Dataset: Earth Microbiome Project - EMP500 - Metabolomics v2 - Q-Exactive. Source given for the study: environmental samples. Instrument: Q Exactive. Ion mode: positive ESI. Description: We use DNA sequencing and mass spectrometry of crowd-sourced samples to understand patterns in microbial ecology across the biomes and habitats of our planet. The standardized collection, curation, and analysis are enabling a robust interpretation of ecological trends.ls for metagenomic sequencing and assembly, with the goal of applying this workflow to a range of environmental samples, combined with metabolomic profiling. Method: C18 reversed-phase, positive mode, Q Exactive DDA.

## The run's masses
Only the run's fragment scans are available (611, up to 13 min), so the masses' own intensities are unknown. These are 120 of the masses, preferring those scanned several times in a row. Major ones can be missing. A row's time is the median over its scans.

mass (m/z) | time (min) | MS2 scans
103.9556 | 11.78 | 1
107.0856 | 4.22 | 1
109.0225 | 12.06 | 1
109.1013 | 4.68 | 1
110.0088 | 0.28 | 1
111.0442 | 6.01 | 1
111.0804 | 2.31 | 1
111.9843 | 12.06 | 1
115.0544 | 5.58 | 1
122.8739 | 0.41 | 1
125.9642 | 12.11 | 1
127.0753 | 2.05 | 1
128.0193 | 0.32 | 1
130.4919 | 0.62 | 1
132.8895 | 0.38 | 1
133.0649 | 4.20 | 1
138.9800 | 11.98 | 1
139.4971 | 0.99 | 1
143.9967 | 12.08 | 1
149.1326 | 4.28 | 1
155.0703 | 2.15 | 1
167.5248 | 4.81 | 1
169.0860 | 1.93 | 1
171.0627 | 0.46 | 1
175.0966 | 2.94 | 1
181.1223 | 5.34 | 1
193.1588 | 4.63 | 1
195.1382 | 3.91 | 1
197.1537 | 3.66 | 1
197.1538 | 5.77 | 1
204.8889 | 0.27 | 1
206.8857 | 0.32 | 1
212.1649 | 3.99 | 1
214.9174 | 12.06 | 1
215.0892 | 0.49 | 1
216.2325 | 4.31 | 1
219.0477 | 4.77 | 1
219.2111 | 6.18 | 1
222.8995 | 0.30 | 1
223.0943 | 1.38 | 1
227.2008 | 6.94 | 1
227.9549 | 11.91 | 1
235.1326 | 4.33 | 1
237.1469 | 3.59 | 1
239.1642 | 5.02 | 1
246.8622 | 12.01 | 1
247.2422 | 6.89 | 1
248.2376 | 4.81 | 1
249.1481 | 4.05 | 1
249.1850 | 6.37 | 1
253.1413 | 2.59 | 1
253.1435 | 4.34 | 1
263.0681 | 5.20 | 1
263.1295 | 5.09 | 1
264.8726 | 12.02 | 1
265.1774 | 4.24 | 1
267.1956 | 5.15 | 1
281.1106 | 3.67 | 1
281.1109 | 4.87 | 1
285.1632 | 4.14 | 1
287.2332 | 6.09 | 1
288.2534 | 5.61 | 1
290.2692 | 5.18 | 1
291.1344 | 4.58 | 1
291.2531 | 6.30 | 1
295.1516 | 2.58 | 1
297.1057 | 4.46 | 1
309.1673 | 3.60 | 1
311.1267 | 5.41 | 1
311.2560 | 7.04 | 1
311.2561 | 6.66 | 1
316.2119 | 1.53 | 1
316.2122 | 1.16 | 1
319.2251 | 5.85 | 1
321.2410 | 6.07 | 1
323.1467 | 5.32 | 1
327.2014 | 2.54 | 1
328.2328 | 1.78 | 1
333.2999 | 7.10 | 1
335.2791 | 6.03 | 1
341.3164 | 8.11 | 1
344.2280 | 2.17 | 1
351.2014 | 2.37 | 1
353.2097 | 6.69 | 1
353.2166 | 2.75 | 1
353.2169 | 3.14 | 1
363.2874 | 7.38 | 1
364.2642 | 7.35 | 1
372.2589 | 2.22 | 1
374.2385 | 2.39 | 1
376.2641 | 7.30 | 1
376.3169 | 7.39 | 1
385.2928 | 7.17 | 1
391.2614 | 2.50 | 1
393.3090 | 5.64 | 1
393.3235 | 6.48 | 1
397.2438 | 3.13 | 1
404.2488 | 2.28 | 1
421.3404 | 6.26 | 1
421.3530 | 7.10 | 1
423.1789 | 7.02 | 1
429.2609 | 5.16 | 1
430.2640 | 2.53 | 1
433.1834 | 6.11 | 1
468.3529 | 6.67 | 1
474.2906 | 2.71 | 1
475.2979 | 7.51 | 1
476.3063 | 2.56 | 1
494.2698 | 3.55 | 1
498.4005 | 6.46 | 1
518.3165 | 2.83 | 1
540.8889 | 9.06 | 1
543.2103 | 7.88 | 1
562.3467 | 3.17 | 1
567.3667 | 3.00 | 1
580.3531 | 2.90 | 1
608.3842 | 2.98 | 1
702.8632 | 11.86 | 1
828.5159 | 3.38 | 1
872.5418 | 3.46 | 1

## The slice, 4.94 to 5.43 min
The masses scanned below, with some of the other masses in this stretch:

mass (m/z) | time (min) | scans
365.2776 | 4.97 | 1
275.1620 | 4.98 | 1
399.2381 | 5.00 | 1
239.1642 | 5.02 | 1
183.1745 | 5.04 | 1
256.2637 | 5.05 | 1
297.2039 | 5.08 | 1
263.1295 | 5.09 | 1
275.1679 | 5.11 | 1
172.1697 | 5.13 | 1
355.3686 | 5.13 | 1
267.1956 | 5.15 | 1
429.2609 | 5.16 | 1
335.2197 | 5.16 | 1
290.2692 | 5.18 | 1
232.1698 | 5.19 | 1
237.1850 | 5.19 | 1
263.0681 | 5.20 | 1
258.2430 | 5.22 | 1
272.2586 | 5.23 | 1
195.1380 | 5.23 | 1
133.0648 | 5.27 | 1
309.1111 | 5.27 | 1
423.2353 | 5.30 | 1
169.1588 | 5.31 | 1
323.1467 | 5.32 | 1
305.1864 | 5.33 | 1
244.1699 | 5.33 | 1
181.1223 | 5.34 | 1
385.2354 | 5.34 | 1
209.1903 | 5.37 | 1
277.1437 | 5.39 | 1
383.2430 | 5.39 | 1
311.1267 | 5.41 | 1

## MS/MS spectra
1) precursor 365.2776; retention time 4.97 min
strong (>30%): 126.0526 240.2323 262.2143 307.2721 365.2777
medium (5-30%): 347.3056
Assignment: Lauramidopropyl betaine, CCCCCCCCCCCC(=O)NCCC[N+](C)(C)CC(=O)[O-] or a close isomer (C19H38N2O3, [M+Na]+). Likely class: Carboxylic acids and derivatives.
Peak formulas, by exact mass:
- 126.0526 C4H9NNaO2+
- 240.2323 C15H30NO+
- 262.2143 C15H29NNaO+
- 307.2721 C17H36N2NaO+ (loss of C2H2O2)
- 365.2777 C19H38N2NaO3+ precursor

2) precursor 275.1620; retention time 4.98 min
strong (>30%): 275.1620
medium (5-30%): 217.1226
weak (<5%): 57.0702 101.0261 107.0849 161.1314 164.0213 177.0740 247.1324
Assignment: Ion formula probably C15H24NaO3+.

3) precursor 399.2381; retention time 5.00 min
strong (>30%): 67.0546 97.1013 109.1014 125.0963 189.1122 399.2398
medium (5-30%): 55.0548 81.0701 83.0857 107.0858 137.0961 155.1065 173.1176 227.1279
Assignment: Composition C21H35O7+; not identified further.
Peak formulas, by exact mass:
- 55.0548 C4H7+
- 67.0546 C5H7+
- 81.0701 C6H9+
- 83.0857 C6H11+
- 97.1013 C7H13+
- 107.0858 C8H11+
- 109.1014 C8H13+
- 125.0963 C8H13O+
- 137.0961 C9H13O+
- 155.1065 C9H15O2+
- 173.1176 C9H17O3+
- 189.1122 C9H17O4+
- 227.1279 C12H19O4+
- 399.2398 C21H35O7+ precursor

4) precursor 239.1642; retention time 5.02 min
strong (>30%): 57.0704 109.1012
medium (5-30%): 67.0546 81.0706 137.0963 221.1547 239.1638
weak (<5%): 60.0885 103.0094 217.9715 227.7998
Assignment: Composition C14H23O3+; not identified further.
Peak formulas, by exact mass:
- 57.0704 C4H9+
- 67.0546 C5H7+
- 81.0706 C6H9+
- 109.1012 C8H13+
- 137.0963 C9H13O+
- 221.1547 C14H21O2+ (loss of H2O)
- 239.1638 C14H23O3+ precursor

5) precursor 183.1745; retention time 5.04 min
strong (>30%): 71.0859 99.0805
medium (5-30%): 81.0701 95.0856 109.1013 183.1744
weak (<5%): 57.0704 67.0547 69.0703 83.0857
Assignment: Composition C12H23O+; not identified further.
Peak formulas, by exact mass:
- 69.0703 C5H9+
- 71.0859 C5H11+
- 81.0701 C6H9+
- 83.0857 C6H11+
- 95.0856 C7H11+ (loss of C5H12O)
- 99.0805 C6H11O+ (loss of C6H12)
- 109.1013 C8H13+ (loss of C4H10O)
- 183.1744 C12H23O+ precursor
Possible structures for C12H24O2 [M+H-H2O]+ (probability):
- 2-hydroxy-2-methylundecan-6-one, CCCCCC(=O)CCCC(C)(C)O: 8%
- CCCCCC(=O)CCCCC(C)O (in silico): 4%
- 8-hydroxydodecan-6-one, CCCCCC(=O)CC(O)CCCC: 3%
- not listed: 85%

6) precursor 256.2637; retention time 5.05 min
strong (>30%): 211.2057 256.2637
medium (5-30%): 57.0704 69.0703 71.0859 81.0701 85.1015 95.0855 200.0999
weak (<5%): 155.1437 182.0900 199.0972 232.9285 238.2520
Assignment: Composition C16H34NO+; not identified further.
Peak formulas, by exact mass:
- 57.0704 C4H9+
- 69.0703 C5H9+
- 71.0859 C5H11+
- 81.0701 C6H9+
- 85.1015 C6H13+
- 95.0855 C7H11+
- 155.1437 C10H19O+
- 211.2057 C14H27O+ (loss of C2H7N)
- 256.2637 C16H34NO+ precursor

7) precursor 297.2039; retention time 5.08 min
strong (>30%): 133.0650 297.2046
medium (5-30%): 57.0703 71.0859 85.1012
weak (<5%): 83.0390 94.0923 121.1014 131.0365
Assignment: Small ions: 85.1012 C6H13+, 71.0859 C5H11+, 57.0703 C4H9+. Formula candidates: C15H30NaO4+, score 0.12. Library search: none.

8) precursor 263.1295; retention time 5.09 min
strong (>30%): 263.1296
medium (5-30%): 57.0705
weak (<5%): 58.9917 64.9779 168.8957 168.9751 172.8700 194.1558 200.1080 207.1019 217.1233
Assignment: Precursor loses CH2O2 to 217.1233. Small ions: 57.0705 C4H9+. No formula scored well. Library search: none.

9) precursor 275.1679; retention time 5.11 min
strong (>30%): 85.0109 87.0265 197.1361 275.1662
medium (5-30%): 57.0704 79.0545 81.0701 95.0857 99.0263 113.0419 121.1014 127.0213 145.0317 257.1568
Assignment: Ion formula probably C14H27O3S+.
Peak formulas, by exact mass:
- 57.0704 C4H9+
- 79.0545 C6H7+
- 81.0701 C6H9+
- 85.0109 C4H5S+
- 87.0265 C4H7S+
- 95.0857 C7H11+
- 99.0263 C5H7S+
- 113.0419 C6H9S+
- 121.1014 C9H13+
- 127.0213 C6H7OS+
- 145.0317 C6H9O2S+
- 197.1361 C12H21S+ (loss of C2H6O3)
- 257.1568 C14H25O2S+ (loss of H2O)
- 275.1662 C14H27O3S+ precursor

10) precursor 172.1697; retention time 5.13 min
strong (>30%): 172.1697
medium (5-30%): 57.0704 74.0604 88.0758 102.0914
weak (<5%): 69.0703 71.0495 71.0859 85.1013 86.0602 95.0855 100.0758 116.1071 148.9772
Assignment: [M+H]+ of C10H21NO, probably Decanamide, CCCCCCCCCC(N)=O. Likely class: Fatty Acyls.
Peak formulas, by exact mass:
- 57.0704 C4H9+
- 69.0703 C5H9+
- 71.0859 C5H11+
- 74.0604 C3H8NO+ (loss of C7H14)
- 85.1013 C6H13+ (loss of C4H9NO)
- 88.0758 C4H10NO+ (loss of C6H12)
- 100.0758 C5H10NO+ (loss of C5H12)
- 102.0914 C5H12NO+ (loss of C5H10)
- 116.1071 C6H14NO+ (loss of C4H8)
- 172.1697 C10H22NO+ precursor
Possible structures for C10H21NO [M+H]+ (probability):
- Decanamide, CCCCCCCCCC(N)=O: 74%
- not listed: 26%

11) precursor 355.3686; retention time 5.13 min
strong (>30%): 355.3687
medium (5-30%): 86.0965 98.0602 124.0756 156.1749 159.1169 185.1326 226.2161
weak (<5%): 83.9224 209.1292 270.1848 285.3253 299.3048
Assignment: Ion formula probably C22H47N2O+.
Peak formulas, by exact mass:
- 86.0965 C5H12N+
- 98.0602 C5H8NO+
- 156.1749 C10H22N+
- 226.2161 C14H28NO+
- 299.3048 C18H39N2O+ (loss of C4H8)
- 355.3687 C22H47N2O+ precursor

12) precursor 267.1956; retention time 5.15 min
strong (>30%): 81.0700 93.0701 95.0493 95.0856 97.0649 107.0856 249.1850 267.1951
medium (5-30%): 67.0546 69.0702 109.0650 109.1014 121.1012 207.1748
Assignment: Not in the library, but it fragments like FA 18:3;O offset by -28.0313 = -C2H4. Likely C16H26O3, observed as [M+H]+. The link is tentative.
Peak formulas, by exact mass:
- 67.0546 C5H7+
- 69.0702 C5H9+
- 81.0700 C6H9+
- 93.0701 C7H9+
- 95.0493 C6H7O+
- 95.0856 C7H11+
- 97.0649 C6H9O+
- 107.0856 C8H11+
- 109.0650 C7H9O+
- 109.1014 C8H13+
- 121.1012 C9H13+
- 249.1850 C16H25O2+ (loss of H2O)
- 267.1951 C16H27O3+ precursor

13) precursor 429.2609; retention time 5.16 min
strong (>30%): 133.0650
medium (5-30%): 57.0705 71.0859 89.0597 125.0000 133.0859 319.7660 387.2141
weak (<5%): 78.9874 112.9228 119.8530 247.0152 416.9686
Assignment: Ion formula probably C24H38NaO5+. This ion alone may not settle the call.
Peak formulas, by exact mass:
- 57.0705 C4H9+
- 71.0859 C5H11+
- 133.0650 C9H9O+
- 387.2141 C21H32NaO5+ (loss of C3H6)

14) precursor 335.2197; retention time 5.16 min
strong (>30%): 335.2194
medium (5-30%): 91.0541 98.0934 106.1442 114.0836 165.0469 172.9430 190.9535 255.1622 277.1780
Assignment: C18H32NaO4+; most likely C18H32O4 as [M+Na]+. No structure assigned.

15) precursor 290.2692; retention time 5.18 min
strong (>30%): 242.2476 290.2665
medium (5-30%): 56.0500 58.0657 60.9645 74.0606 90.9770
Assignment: Formula candidates: C16H36NO3+, score 0.81. Under C16H36NO3+: assigned ions: 242.2476 C15H32NO+, 74.0606 C3H8NO+, 58.0657 C3H8N+, 56.0500 C3H6N+. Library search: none.

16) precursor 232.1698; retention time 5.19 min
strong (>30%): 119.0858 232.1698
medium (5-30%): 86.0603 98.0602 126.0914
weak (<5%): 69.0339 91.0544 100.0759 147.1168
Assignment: Composition C15H22NO+; not identified further. Likely class: Benzene and substituted derivatives.
Peak formulas, by exact mass:
- 69.0339 C4H5O+
- 86.0603 C4H8NO+
- 91.0544 C7H7+
- 98.0602 C5H8NO+
- 100.0759 C5H10NO+
- 119.0858 C9H11+
- 126.0914 C7H12NO+
- 147.1168 C11H15+ (loss of C4H7NO)
- 232.1698 C15H22NO+ precursor

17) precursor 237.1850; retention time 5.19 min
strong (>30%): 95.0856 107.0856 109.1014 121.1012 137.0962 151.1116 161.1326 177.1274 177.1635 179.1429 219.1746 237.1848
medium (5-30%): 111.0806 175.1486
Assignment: Composition C15H25O2+; not identified further. Likely class: Prenol lipids.
Peak formulas, by exact mass:
- 95.0856 C7H11+
- 107.0856 C8H11+
- 109.1014 C8H13+
- 111.0806 C7H11O+
- 121.1012 C9H13+
- 137.0962 C9H13O+
- 151.1116 C10H15O+ (loss of C5H10O)
- 161.1326 C12H17+ (loss of C3H8O2)
- 175.1486 C13H19+ (loss of C2H6O2)
- 177.1274 C12H17O+ (loss of C3H8O)
- 177.1635 C13H21+ (loss of C2H4O2)
- 179.1429 C12H19O+ (loss of C3H6O)
- 219.1746 C15H23O+ (loss of H2O)
- 237.1848 C15H25O2+ precursor

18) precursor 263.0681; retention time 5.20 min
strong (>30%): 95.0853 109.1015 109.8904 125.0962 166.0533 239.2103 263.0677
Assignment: Ion formula probably C15H12NaO3+. This ion alone may not settle the call.

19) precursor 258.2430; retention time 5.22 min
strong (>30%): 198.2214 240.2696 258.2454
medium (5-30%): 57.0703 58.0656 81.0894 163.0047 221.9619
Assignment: C15H32NO2+; most likely C15H31NO2 as [M+H]+. No structure assigned.
Peak formulas, by exact mass:
- 57.0703 C4H9+
- 58.0656 C3H8N+
- 198.2214 C13H28N+ (loss of C2H4O2)
- 258.2454 C15H32NO2+ precursor
Possible structures for C15H31NO2 [M+H]+ (probability):
- methyl 2-(decylamino)-2-methylpropanoate, CCCCCCCCCCNC(C)(C)C(=O)OC: 12%
- 3-(dodecylamino)propanoic acid, CCCCCCCCCCCCNCCC(=O)O: 5%
- not listed: 83%

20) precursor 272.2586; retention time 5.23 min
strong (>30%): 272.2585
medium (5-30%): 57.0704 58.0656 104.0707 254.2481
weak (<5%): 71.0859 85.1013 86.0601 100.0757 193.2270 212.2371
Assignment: Likely 2-(Dodecyldimethylammonio)acetate, CCCCCCCCCCCC[N+](C)(C)CC(=O)[O-] or a close isomer (C16H33NO2, [M+H]+). Likely class: Carboxylic acids and derivatives.
Peak formulas, by exact mass:
- 57.0704 C4H9+
- 58.0656 C3H8N+
- 71.0859 C5H11+
- 85.1013 C6H13+
- 86.0601 C4H8NO+
- 100.0757 C5H10NO+
- 104.0707 C4H10NO2+
- 212.2371 C14H30N+ (loss of C2H4O2)
- 254.2481 C16H32NO+ (loss of H2O)
- 272.2585 C16H34NO2+ precursor

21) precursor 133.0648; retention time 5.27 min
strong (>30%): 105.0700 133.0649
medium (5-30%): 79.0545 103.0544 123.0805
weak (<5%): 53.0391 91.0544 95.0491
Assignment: Composition C9H9O+; not identified further. Likely class: Benzene and substituted derivatives.
Peak formulas, by exact mass:
- 79.0545 C6H7+ (loss of C3H2O)
- 103.0544 C8H7+ (loss of CH2O)
- 105.0700 C8H9+ (loss of CO)
- 133.0649 C9H9O+ precursor

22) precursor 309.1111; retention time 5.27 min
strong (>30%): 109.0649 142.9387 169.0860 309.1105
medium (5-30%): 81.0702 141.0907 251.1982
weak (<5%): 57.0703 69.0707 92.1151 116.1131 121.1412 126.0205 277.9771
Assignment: Small ions: 141.0907 C8H13O2+, 109.0649 C7H9O+, 81.0702 C6H9+. No formula scored well. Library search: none.

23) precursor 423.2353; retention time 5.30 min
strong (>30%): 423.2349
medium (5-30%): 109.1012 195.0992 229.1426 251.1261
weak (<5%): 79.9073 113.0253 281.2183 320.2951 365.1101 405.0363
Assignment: Ion formula probably C21H36NaO7+. A better scan would help confirm this.
Peak formulas, by exact mass:
- 109.1012 C8H13+
- 195.0992 C9H16NaO3+
- 229.1426 C12H21O4+
- 251.1261 C12H20NaO4+
- 423.2349 C21H36NaO7+ precursor

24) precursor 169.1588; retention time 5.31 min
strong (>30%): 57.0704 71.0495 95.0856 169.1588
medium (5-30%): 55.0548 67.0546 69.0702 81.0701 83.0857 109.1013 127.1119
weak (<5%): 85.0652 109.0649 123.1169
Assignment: Composition C11H21O+; not identified further.
Peak formulas, by exact mass:
- 55.0548 C4H7+
- 57.0704 C4H9+
- 67.0546 C5H7+
- 69.0702 C5H9+
- 71.0495 C4H7O+ (loss of C7H14)
- 81.0701 C6H9+ (loss of C5H12O)
- 83.0857 C6H11+ (loss of C5H10O)
- 95.0856 C7H11+ (loss of C4H10O)
- 109.1013 C8H13+ (loss of C3H8O)
- 127.1119 C8H15O+ (loss of C3H6)
- 169.1588 C11H21O+ precursor

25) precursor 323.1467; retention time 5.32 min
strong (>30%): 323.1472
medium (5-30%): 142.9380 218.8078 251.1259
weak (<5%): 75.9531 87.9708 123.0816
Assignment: Ion formula probably C15H24NaO6+.

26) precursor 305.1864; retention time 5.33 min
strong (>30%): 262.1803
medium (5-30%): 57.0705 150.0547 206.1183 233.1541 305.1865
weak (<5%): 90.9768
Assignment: Formula only (level 4): C17H24N2O3, [M+H]+.
Peak formulas, by exact mass:
- 57.0705 C4H9+
- 150.0547 C8H8NO2+
- 206.1183 C12H16NO2+ (loss of C5H9NO)
- 233.1541 C15H21O2+ (loss of C2H4N2O)
- 262.1803 C16H24NO2+ (loss of HNCO)
- 305.1865 C17H25N2O3+ precursor

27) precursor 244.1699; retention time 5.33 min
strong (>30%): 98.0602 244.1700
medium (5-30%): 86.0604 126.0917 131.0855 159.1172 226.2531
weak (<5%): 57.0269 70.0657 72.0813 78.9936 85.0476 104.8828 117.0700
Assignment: Ion formula probably C16H22NO+.
Peak formulas, by exact mass:
- 70.0657 C4H8N+
- 72.0813 C4H10N+
- 86.0604 C4H8NO+
- 98.0602 C5H8NO+
- 126.0917 C7H12NO+
- 131.0855 C10H11+
- 159.1172 C12H15+ (loss of C4H7NO)
- 244.1700 C16H22NO+ precursor

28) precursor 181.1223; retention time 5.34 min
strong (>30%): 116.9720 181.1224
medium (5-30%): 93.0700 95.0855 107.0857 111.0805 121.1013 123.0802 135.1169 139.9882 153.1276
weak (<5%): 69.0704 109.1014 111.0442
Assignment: Composition C11H17O2+; not identified further.
Peak formulas, by exact mass:
- 69.0704 C5H9+
- 93.0700 C7H9+ (loss of C4H8O2)
- 95.0855 C7H11+ (loss of C4H6O2)
- 107.0857 C8H11+ (loss of C3H6O2)
- 109.1014 C8H13+ (loss of C3H4O2)
- 111.0442 C6H7O2+ (loss of C5H10)
- 111.0805 C7H11O+ (loss of C4H6O)
- 121.1013 C9H13+ (loss of C2H4O2)
- 123.0802 C8H11O+ (loss of C3H6O)
- 135.1169 C10H15+ (loss of CH2O2)
- 153.1276 C10H17O+ (loss of CO)
- 181.1224 C11H17O2+ precursor

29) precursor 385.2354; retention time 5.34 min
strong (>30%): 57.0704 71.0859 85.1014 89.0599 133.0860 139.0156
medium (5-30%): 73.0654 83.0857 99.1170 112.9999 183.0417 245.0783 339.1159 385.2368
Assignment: Ion formula probably C22H34NaO4+. A better scan would help confirm this.
Peak formulas, by exact mass:
- 57.0704 C4H9+
- 71.0859 C5H11+
- 73.0654 C4H9O+
- 83.0857 C6H11+
- 85.1014 C6H13+
- 99.1170 C7H15+
- 183.0417 C10H8NaO2+
- 245.0783 C12H14NaO4+
- 385.2368 C22H34NaO4+ precursor

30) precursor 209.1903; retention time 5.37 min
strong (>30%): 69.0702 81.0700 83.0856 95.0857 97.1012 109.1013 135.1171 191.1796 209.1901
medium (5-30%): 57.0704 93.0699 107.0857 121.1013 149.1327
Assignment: Composition C14H25O+; not identified further. Likely class: Fatty Acyls.
Peak formulas, by exact mass:
- 57.0704 C4H9+
- 69.0702 C5H9+
- 81.0700 C6H9+
- 83.0856 C6H11+
- 93.0699 C7H9+
- 95.0857 C7H11+
- 97.1012 C7H13+
- 107.0857 C8H11+
- 109.1013 C8H13+
- 121.1013 C9H13+ (loss of C5H12O)
- 135.1171 C10H15+ (loss of C4H10O)
- 149.1327 C11H17+ (loss of C3H8O)
- 191.1796 C14H23+ (loss of H2O)
- 209.1901 C14H25O+ precursor

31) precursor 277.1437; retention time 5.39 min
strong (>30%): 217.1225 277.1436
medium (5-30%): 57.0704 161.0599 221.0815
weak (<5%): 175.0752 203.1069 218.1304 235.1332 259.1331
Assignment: Composition C16H21O4+; not identified further.
Peak formulas, by exact mass:
- 57.0704 C4H9+
- 161.0599 C10H9O2+
- 203.1069 C13H15O2+ (loss of C3H6O2)
- 217.1225 C14H17O2+ (loss of C2H4O2)
- 221.0815 C12H13O4+ (loss of C4H8)
- 277.1436 C16H21O4+ precursor

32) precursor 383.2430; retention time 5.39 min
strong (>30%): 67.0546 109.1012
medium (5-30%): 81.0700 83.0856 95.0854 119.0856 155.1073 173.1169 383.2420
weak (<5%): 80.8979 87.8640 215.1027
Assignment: Ion formula probably C21H35O6+. A better scan would help confirm this.
Peak formulas, by exact mass:
- 67.0546 C5H7+
- 81.0700 C6H9+
- 83.0856 C6H11+
- 95.0854 C7H11+
- 109.1012 C8H13+
- 119.0856 C9H11+
- 155.1073 C9H15O2+
- 173.1169 C9H17O3+
- 383.2420 C21H35O6+ precursor

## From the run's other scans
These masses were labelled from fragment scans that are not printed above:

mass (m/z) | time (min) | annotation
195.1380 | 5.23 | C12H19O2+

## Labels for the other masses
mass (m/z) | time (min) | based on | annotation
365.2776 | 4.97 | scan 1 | Lauramidopropyl betaine or an isomer, C19H38N2O3 [M+Na]+, usually a lab contaminant
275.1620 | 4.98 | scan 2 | tentatively C15H24NaO3+
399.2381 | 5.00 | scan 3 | C21H35O7+
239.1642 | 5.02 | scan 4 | C14H23O3+
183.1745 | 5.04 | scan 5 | C12H23O+
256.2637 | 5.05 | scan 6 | C16H34NO+
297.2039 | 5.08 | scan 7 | unknown
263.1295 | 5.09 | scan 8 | unknown
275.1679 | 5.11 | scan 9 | tentatively C14H27O3S+
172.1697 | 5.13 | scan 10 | likely Decanamide, C10H21NO [M+H]+
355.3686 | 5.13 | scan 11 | tentatively C22H47N2O+
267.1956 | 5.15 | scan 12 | probably C16H26O3 [M+H]+
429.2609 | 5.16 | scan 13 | tentatively C24H38NaO5+
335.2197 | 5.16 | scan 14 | probably C18H32O4 [M+Na]+
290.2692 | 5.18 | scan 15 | unknown
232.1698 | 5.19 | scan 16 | C15H22NO+
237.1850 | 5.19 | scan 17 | C15H25O2+
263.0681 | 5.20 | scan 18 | tentatively C15H12NaO3+
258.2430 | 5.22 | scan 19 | probably C15H31NO2 [M+H]+
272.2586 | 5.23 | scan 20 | likely 2-(Dodecyldimethylammonio)acetate or an isomer, C16H33NO2 [M+H]+, usually a lab contaminant
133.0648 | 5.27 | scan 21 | C9H9O+
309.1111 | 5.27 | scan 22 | unknown
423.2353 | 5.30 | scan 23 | tentatively C21H36NaO7+
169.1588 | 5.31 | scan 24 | C11H21O+
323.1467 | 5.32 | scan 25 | tentatively C15H24NaO6+
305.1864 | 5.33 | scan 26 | probably C17H24N2O3 [M+H]+
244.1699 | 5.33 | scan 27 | tentatively C16H22NO+
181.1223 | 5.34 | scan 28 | C11H17O2+
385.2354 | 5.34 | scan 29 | tentatively C22H34NaO4+
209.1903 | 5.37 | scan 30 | C14H25O+
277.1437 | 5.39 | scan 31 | C16H21O4+
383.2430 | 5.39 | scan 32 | tentatively C21H35O6+
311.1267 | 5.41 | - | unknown